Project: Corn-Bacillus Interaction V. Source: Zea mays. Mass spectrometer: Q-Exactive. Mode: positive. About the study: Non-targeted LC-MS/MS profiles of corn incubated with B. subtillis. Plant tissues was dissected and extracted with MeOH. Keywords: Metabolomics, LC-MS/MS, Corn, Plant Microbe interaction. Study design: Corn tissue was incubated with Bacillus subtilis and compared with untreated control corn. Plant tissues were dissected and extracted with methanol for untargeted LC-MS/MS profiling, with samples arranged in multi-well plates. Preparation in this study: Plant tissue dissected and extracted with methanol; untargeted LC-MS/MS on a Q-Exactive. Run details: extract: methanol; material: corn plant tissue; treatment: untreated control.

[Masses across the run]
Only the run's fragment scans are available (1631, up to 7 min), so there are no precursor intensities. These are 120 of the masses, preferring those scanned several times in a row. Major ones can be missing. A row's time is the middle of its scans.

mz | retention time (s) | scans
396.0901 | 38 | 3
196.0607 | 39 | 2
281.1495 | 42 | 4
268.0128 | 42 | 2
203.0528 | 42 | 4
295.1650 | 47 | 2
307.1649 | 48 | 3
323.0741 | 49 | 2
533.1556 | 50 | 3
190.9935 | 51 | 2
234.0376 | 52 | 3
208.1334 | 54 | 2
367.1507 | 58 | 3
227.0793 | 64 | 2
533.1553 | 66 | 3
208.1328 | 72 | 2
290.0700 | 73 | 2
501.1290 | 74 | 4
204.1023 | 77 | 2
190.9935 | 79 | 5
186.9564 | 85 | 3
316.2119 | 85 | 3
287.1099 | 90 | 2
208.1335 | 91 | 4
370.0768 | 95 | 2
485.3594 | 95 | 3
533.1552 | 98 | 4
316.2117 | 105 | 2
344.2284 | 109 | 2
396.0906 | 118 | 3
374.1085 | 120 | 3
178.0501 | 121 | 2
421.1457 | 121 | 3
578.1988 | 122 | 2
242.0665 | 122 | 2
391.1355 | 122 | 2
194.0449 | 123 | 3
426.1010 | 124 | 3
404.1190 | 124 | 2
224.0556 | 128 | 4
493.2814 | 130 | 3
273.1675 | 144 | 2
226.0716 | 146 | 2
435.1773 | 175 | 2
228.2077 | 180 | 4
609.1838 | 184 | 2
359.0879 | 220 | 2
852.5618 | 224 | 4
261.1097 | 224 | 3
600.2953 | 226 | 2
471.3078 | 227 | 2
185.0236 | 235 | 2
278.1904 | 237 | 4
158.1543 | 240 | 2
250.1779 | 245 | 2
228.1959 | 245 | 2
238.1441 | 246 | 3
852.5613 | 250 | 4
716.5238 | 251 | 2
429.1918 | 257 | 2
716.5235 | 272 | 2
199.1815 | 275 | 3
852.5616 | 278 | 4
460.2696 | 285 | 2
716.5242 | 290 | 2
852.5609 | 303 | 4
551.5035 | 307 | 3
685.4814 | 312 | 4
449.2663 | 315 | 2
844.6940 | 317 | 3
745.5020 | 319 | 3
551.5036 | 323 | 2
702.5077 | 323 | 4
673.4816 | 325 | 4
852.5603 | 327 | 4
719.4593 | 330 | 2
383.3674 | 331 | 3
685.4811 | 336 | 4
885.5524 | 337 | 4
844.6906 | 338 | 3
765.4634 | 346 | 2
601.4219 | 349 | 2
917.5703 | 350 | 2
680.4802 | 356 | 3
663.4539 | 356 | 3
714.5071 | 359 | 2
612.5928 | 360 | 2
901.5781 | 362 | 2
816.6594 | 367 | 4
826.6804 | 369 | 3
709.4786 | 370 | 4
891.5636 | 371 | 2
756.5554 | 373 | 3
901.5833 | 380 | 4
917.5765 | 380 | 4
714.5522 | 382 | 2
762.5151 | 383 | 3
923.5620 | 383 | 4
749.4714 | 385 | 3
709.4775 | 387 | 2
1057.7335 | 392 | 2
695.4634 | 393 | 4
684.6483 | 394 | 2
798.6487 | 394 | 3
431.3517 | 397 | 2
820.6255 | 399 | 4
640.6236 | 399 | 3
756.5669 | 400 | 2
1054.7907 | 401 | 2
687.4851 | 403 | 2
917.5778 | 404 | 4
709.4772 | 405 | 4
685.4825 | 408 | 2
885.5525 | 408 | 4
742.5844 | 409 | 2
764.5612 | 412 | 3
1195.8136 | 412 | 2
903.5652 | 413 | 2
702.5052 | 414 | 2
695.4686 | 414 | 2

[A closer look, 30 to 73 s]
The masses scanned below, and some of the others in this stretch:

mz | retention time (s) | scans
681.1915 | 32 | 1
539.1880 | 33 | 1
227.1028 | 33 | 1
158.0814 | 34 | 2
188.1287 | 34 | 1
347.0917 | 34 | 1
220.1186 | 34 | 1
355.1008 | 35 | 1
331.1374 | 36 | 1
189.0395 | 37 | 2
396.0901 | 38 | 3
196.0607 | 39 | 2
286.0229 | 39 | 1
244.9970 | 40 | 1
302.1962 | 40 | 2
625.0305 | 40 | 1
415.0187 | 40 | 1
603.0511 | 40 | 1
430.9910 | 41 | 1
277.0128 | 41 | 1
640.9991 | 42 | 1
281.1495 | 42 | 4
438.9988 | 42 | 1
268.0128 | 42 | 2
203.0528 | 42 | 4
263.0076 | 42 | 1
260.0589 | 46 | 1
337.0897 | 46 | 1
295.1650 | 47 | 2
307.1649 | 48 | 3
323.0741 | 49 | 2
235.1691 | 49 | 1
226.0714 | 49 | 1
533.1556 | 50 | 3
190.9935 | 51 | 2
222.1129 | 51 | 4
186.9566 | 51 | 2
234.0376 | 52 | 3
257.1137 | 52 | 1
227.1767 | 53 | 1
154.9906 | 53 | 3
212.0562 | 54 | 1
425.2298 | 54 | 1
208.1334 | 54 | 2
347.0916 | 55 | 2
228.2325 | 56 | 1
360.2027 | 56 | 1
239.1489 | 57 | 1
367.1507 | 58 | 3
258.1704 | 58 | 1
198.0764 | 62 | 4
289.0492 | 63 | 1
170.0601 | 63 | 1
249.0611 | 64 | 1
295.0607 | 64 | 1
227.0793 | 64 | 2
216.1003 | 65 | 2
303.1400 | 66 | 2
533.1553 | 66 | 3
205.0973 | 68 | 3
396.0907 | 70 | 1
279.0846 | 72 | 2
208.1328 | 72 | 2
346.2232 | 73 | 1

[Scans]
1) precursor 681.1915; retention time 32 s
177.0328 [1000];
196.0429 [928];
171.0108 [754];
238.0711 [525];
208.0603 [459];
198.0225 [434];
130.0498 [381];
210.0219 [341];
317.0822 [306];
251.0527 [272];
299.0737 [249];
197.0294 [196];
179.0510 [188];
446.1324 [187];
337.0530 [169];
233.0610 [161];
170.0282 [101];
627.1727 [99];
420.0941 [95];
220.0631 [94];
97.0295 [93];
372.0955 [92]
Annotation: Low-mass fragments fit 130.0498 C5H8NO3+. No formula scored well. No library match.

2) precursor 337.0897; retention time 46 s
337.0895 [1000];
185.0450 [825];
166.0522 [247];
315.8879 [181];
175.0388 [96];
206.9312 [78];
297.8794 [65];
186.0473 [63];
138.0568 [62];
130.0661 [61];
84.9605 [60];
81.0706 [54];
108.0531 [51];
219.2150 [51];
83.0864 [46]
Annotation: Likely formula C14H18O8 ([M+Na]+, ion C14H18NaO8+). Estimated probability 0.73.
Assigned peaks:
- 337.0895 = C14H18NaO8+ (precursor)
- 185.0450 = C8H9O5+
- 175.0388 = C10H7O3+
- 83.0864 = C6H11+
- 81.0706 = C6H9+
Candidates for C14H18O8 [M+Na]+, with the chance of each:
- 2-Hydroxyphenylacetic acid O-b-glucoside, O=C(O)Cc1ccccc1OC1OC(CO)C(O)C(O)C1O, p=15%
- O=C(O)Cc1ccc(OC2OC(CO)C(O)C(O)C2O)cc1, p=4%
- O=C1CC2C=C(OC(O)C3(O)C(O)C(O)C3CO)C=CC2O1, p=4%
- something else, p=77%

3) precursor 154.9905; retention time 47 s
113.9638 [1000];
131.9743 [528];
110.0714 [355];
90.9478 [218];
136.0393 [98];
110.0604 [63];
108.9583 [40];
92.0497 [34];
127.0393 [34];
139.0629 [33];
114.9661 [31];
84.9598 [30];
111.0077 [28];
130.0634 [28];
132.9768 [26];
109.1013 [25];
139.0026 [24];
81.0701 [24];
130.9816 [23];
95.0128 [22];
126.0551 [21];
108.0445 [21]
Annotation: Reads as inorganic or metal-containing ion. Estimated probability 0.80.

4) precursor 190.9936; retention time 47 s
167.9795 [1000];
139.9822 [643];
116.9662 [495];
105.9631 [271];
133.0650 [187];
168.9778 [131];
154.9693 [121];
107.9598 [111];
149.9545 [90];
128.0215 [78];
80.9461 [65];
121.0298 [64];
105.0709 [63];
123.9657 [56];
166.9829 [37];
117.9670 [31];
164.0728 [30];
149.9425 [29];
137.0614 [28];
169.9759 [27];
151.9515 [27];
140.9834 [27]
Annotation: Reads as inorganic or metal-containing ion. Estimated probability 0.80.

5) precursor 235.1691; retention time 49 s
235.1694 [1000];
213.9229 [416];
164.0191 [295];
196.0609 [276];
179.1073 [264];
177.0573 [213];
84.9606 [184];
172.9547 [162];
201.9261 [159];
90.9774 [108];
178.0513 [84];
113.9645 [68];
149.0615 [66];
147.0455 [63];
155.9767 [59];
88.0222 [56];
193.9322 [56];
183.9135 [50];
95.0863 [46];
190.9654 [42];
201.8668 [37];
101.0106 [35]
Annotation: Tentative composition C15H23O2+. This spectrum alone may not be enough to confirm it. Some main peaks are unassigned, so the spectrum may be mixed.

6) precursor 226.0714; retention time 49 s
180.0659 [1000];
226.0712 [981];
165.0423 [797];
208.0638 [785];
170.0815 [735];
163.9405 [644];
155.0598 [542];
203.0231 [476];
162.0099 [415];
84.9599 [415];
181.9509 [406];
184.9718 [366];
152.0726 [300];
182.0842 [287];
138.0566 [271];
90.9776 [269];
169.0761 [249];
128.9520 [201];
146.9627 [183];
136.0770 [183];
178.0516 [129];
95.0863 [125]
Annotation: Likely formula C10H11NO5 ([M+H]+, ion C10H12NO5+). Some main peaks are unassigned, so the spectrum may be mixed.

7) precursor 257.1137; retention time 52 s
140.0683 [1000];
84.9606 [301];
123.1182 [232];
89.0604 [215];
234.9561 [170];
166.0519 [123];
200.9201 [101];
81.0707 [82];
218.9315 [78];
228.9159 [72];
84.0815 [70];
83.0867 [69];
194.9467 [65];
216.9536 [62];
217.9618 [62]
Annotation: Tentative composition C11H17N2O5+. A better scan would help confirm this. Some main peaks are unassigned, so the spectrum may be mixed.

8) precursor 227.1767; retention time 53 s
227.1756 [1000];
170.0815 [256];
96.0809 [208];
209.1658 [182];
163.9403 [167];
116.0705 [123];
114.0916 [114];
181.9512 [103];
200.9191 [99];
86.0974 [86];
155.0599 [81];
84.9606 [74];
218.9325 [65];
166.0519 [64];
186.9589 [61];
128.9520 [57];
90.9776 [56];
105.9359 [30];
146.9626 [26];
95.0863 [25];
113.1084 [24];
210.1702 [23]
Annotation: Tentative composition C12H23N2O2+.

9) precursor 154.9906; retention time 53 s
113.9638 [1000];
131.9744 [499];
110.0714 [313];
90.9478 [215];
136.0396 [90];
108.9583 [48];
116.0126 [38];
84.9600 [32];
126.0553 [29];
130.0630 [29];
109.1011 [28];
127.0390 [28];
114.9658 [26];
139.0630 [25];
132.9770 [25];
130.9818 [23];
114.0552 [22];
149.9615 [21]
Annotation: Reads as inorganic or metal-containing ion. Estimated probability 0.80.

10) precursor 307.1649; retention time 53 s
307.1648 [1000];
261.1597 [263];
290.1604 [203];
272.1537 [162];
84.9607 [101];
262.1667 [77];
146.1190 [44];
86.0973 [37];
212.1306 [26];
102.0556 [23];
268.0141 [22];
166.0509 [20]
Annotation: Tentative composition C16H23N2O4+.

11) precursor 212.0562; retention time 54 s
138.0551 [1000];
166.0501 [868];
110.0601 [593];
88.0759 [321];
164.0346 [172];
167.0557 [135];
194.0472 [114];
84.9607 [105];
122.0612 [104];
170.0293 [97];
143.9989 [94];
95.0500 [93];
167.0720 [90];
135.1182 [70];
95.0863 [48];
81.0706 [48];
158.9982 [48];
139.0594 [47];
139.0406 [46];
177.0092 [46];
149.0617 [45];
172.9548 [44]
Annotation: [M+H]+ of C9H9NO5, probably DIMBOA, COc1ccc2c(c1)OC(O)C(=O)N2O. Estimated probability 0.77.
Assigned peaks:
- 166.0501 = C8H8NO3+
- 164.0346 = C8H6NO3+
- 138.0551 = C7H8NO2+
- 110.0601 = C6H8NO+
- 95.0500 = C6H7O+
- 81.0706 = C6H9+
Candidates for C9H9NO5 [M+H]+, with the chance of each:
- DIMBOA, COc1ccc2c(c1)OC(O)C(=O)N2O, p=77%
- something else, p=23%

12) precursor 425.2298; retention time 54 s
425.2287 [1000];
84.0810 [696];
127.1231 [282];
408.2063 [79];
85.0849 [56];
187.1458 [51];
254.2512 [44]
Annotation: Low-mass fragments fit 127.1231 C7H15N2+, 84.0810 C5H10N+. Commonly read as 84.0810 (lysine or pipecolate immonium), though other structures fit. Ranked ion formulas (unconfirmed): C25H30N4NaO+, score 0.10. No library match.

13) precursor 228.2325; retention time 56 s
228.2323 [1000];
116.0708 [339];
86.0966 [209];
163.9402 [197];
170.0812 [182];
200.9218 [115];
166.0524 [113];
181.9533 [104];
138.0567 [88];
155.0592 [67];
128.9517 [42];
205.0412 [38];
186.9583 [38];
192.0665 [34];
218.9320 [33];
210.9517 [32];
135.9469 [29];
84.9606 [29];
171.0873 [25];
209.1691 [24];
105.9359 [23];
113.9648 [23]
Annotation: Tentative composition C14H30NO+. A better scan would help confirm this.

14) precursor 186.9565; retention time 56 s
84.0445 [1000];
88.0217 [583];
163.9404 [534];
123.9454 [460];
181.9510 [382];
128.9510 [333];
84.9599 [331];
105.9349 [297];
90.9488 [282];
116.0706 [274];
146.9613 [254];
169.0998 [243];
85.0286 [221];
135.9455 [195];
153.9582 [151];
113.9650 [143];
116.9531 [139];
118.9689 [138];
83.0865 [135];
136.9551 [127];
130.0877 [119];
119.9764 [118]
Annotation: Reads as inorganic or metal-containing ion. Estimated probability 0.80.

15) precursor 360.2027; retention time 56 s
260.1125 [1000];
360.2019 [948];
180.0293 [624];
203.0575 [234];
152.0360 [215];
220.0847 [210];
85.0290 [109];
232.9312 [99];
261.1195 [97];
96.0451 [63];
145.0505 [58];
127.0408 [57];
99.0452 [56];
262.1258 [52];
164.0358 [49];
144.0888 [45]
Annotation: Tentative composition C17H30NO7+. Estimated probability 0.51.
Assigned peaks:
- 360.2019 = C17H30NO7+ (precursor)
- 260.1125 = C11H18NO6+
- 180.0293 = C8H6NO4+
- 145.0505 = C6H9O4+
- 96.0451 = C5H6NO+
- 85.0290 = C4H5O2+

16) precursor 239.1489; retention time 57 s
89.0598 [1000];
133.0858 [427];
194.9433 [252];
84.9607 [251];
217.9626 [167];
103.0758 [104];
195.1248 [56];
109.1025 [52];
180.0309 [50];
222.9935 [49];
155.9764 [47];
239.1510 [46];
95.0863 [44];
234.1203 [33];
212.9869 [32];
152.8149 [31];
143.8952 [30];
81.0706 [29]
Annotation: [M+H]+ of C10H22O6, probably pentaethylene glycol, OCCOCCOCCOCCOCCO. Estimated probability 0.76.
Assigned peaks:
- 239.1510 = C10H23O6+ (precursor)
- 133.0858 = C6H13O3+ (*CCOCCOCCO)
- 103.0758 = C5H11O2+
- 95.0863 = C7H11+
- 89.0598 = C4H9O2+ (*CCOCCO)
Candidates for C10H22O6 [M+H]+, with the chance of each:
- pentaethylene glycol, OCCOCCOCCOCCOCCO, p=76%
- something else, p=24%

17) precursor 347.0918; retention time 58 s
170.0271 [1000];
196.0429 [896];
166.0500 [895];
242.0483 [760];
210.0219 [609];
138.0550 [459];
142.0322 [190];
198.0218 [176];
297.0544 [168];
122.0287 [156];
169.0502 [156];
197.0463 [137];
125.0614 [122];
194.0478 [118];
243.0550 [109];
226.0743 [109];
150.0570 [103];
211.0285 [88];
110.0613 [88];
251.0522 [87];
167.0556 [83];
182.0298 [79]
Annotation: Likely formula C13H18N2O7S ([M+H]+, ion C13H19N2O7S+). Estimated probability 0.85.
Assigned peaks:
- 297.0544 = C12H13N2O5S+
- 243.0550 = C10H13NO4S+•
- 242.0483 = C10H12NO4S+
- 226.0743 = C7H16NO5S+
- 210.0219 = C9H8NO3S+
- 198.0218 = C8H8NO3S+
- 196.0429 = C9H10NO2S+
- 194.0478 = C6H12NO4S+
- 182.0298 = C4H8NO7+
- 170.0271 = C7H8NO2S+
- 169.0502 = C8H9O4+
- 166.0500 = C8H8NO3+
- 142.0322 = C6H8NOS+
- 138.0550 = C7H8NO2+

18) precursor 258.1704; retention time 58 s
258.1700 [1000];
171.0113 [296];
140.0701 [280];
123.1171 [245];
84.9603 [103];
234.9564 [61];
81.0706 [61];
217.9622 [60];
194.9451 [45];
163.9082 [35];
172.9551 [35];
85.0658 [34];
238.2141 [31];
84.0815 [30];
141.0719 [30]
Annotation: The ion is C13H24NO4+. A better scan would help confirm this.

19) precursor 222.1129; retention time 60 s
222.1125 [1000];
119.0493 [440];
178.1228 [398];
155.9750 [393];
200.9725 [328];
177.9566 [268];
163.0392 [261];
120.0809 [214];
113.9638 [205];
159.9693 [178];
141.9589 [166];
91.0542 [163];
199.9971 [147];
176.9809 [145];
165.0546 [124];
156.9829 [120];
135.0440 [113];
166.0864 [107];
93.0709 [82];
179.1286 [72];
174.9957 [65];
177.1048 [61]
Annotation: The ion is C12H16NO3+.

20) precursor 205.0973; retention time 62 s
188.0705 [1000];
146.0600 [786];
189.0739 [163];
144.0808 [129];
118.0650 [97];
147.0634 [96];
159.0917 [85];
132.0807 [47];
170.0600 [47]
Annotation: Level 2: Tryptophan | C11H12N2O2 | [M+H]+ | c1(CC(N)C(=O)O)c[nH]c2ccccc12 Ambiguous: O=C(O)CNCc1c[nH]c2ccccc12 fits too.
Assigned peaks:
- 188.0705 = C11H10NO2+
- 170.0600 = C11H8NO+
- 159.0917 = C10H11N2+
- 146.0600 = C9H8NO+
- 144.0808 = C10H10N+
- 132.0807 = C9H10N+
- 118.0650 = C8H8N+

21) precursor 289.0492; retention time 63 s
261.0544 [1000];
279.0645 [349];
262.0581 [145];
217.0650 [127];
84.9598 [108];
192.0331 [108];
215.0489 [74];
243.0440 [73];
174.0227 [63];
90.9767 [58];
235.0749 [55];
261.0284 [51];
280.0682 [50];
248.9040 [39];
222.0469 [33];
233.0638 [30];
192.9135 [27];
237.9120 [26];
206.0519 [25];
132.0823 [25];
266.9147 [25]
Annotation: Likely iron adduct ion: FeC12H18O3Na+. A better scan would help confirm this. Estimated probability 0.76.

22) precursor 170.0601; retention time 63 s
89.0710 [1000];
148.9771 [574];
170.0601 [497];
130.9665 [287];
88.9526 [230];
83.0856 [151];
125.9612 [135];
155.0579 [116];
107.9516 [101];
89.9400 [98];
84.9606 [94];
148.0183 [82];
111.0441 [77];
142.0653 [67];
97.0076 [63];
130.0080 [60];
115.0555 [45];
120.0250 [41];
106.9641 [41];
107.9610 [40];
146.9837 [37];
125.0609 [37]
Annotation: The ion is C11H8NO+. This ion alone may not settle the call. Some main peaks are unassigned, so the spectrum may be mixed.

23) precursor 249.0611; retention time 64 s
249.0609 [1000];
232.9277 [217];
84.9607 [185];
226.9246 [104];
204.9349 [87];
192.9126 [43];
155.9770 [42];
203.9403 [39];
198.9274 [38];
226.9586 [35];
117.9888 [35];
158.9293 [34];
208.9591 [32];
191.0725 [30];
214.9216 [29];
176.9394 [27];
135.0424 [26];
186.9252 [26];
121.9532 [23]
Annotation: Elutes with scan 20, and the two masses fit one molecule, C11H12N2O2, as [M+H]+ there and [M+2Na-H]+ here. Going by this scan only: Likely iron adduct ion: FeC9H21O2S+. Estimated probability 0.66.

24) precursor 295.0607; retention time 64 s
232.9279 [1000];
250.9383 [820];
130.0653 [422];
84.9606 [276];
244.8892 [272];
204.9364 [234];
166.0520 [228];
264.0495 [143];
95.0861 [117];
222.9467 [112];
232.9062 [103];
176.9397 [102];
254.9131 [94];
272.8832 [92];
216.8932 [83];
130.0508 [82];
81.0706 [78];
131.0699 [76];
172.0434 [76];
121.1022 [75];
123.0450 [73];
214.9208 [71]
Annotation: Reads as inorganic or metal-containing ion. Estimated probability 0.80.

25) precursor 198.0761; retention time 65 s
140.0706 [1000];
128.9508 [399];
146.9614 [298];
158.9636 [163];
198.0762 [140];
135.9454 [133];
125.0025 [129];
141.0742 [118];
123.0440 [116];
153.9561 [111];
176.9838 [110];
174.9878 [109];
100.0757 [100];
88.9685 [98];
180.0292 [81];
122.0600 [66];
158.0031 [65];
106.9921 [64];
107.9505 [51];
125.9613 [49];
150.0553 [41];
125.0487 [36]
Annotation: Tentative composition C9H12NO4+. A better scan would help confirm this. Some main peaks are unassigned, so the spectrum may be mixed.

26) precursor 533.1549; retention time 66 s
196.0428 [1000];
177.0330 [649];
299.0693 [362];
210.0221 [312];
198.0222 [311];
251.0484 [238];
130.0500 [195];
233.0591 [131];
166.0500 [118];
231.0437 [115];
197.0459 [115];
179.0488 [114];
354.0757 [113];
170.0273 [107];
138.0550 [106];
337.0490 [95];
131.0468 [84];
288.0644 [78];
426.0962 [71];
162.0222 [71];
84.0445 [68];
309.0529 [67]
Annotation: Likely formula C20H28N4O11S ([M+H]+, ion C20H29N4O11S+). Estimated probability 0.81.
Assigned peaks:
- 426.0962 = C17H20N3O8S+
- 354.0757 = C14H16N3O6S+
- 337.0490 = C14H13N2O6S+
- 309.0529 = C13H13N2O5S+
- 299.0693 = C12H15N2O5S+
- 210.0221 = C9H8NO3S+
- 198.0222 = C8H8NO3S+
- 196.0428 = C9H10NO2S+
- 170.0273 = C7H8NO2S+
- 166.0500 = C8H8NO3+
- 162.0222 = C5H8NO3S+
- 138.0550 = C7H8NO2+
- 130.0500 = C5H8NO3+
- 84.0445 = C4H6NO+

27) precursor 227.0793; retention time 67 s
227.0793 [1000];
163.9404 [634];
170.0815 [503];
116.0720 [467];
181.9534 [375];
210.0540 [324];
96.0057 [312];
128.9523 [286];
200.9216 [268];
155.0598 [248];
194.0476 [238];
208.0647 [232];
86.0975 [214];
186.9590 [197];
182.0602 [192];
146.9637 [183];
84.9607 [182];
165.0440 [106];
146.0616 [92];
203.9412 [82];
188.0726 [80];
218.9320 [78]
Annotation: Comes out with scan 20, and together they fit one molecule, C11H12N2O2, as [M+H]+ there and [M+Na]+ here. The ion is then C11H12N2NaO2+.

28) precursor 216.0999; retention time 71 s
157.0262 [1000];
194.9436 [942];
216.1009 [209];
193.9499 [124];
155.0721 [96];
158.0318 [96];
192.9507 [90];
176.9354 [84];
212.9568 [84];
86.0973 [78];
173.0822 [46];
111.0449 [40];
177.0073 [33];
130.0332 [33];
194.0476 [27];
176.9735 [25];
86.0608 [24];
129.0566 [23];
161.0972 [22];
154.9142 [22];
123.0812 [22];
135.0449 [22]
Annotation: The ion is C11H15NNaO2+. This ion alone may not settle the call.

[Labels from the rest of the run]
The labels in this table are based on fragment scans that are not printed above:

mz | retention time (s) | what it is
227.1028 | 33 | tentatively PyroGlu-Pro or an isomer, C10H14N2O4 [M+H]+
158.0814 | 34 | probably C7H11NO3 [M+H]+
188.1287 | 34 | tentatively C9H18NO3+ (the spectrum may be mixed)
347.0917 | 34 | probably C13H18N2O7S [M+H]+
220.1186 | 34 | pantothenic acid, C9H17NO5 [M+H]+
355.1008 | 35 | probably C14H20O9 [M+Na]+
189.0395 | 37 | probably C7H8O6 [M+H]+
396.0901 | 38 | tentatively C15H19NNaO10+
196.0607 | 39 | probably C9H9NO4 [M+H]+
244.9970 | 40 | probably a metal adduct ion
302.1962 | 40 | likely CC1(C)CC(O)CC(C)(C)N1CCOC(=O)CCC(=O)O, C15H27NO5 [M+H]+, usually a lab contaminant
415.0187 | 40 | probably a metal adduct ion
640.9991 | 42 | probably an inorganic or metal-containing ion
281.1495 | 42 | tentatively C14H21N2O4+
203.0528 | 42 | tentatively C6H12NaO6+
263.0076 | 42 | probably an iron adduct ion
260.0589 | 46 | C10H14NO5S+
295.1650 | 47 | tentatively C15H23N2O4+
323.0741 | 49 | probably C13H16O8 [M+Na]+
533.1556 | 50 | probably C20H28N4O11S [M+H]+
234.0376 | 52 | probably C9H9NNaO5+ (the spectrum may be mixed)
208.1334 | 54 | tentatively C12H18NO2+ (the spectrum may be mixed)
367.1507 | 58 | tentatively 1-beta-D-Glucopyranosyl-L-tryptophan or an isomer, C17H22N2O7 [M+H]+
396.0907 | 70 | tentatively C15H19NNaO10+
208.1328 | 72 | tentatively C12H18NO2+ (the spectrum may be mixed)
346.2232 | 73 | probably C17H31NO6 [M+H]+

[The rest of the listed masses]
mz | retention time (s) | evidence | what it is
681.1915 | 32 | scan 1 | unknown
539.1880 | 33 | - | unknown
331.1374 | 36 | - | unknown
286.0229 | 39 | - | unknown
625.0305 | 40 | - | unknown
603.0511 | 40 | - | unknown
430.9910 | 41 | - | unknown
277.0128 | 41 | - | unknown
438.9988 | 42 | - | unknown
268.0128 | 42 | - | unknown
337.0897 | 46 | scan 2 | probably C14H18O8 [M+Na]+
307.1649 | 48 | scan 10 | tentatively C16H23N2O4+
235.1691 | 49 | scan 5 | tentatively C15H23O2+ (the spectrum may be mixed)
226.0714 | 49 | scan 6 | probably C10H11NO5 [M+H]+ (the spectrum may be mixed)
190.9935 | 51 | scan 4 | probably an inorganic or metal-containing ion
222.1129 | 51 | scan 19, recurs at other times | probably C12H16NO3+ (perhaps background, or a peak's tail)
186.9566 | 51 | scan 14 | probably an inorganic or metal-containing ion
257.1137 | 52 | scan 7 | tentatively C11H17N2O5+ (the spectrum may be mixed)
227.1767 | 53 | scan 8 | tentatively C12H23N2O2+
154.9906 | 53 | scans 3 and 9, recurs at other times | probably an inorganic or metal-containing ion (perhaps background, or a peak's tail)
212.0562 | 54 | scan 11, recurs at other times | likely DIMBOA, C9H9NO5 [M+H]+ (perhaps background, or a peak's tail)
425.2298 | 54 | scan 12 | unknown
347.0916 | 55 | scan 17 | probably C13H18N2O7S [M+H]+
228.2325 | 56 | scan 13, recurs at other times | tentatively C14H30NO+ (perhaps background, or a peak's tail)
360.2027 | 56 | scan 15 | tentatively C17H30NO7+
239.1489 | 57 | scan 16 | likely pentaethylene glycol, C10H22O6 [M+H]+, usually a lab contaminant
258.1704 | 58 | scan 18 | probably C13H24NO4+
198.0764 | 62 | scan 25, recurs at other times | tentatively C9H12NO4+ (the spectrum may be mixed) (perhaps background, or a peak's tail)
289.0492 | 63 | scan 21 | probably an iron adduct ion
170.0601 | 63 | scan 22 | probably C11H8NO+ (the spectrum may be mixed)
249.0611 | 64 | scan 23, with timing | probably [M+2Na-H]+ of the molecule that gives 205.0973 (putatively Tryptophan or an isomer)
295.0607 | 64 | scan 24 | probably an inorganic or metal-containing ion
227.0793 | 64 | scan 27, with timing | probably [M+Na]+ of the molecule that gives 205.0973 (putatively Tryptophan or an isomer)
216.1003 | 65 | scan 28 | probably C11H15NNaO2+
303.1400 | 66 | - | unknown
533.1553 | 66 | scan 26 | probably C20H28N4O11S [M+H]+
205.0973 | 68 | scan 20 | putatively Tryptophan or an isomer, C11H12N2O2 [M+H]+
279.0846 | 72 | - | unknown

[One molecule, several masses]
- At 68 s, 3 masses probably come from one molecule, putatively Tryptophan or an isomer (C11H12N2O2): 205.0973 [M+H]+, 227.0793 [M+Na]+ and 249.0611 [M+2Na-H]+.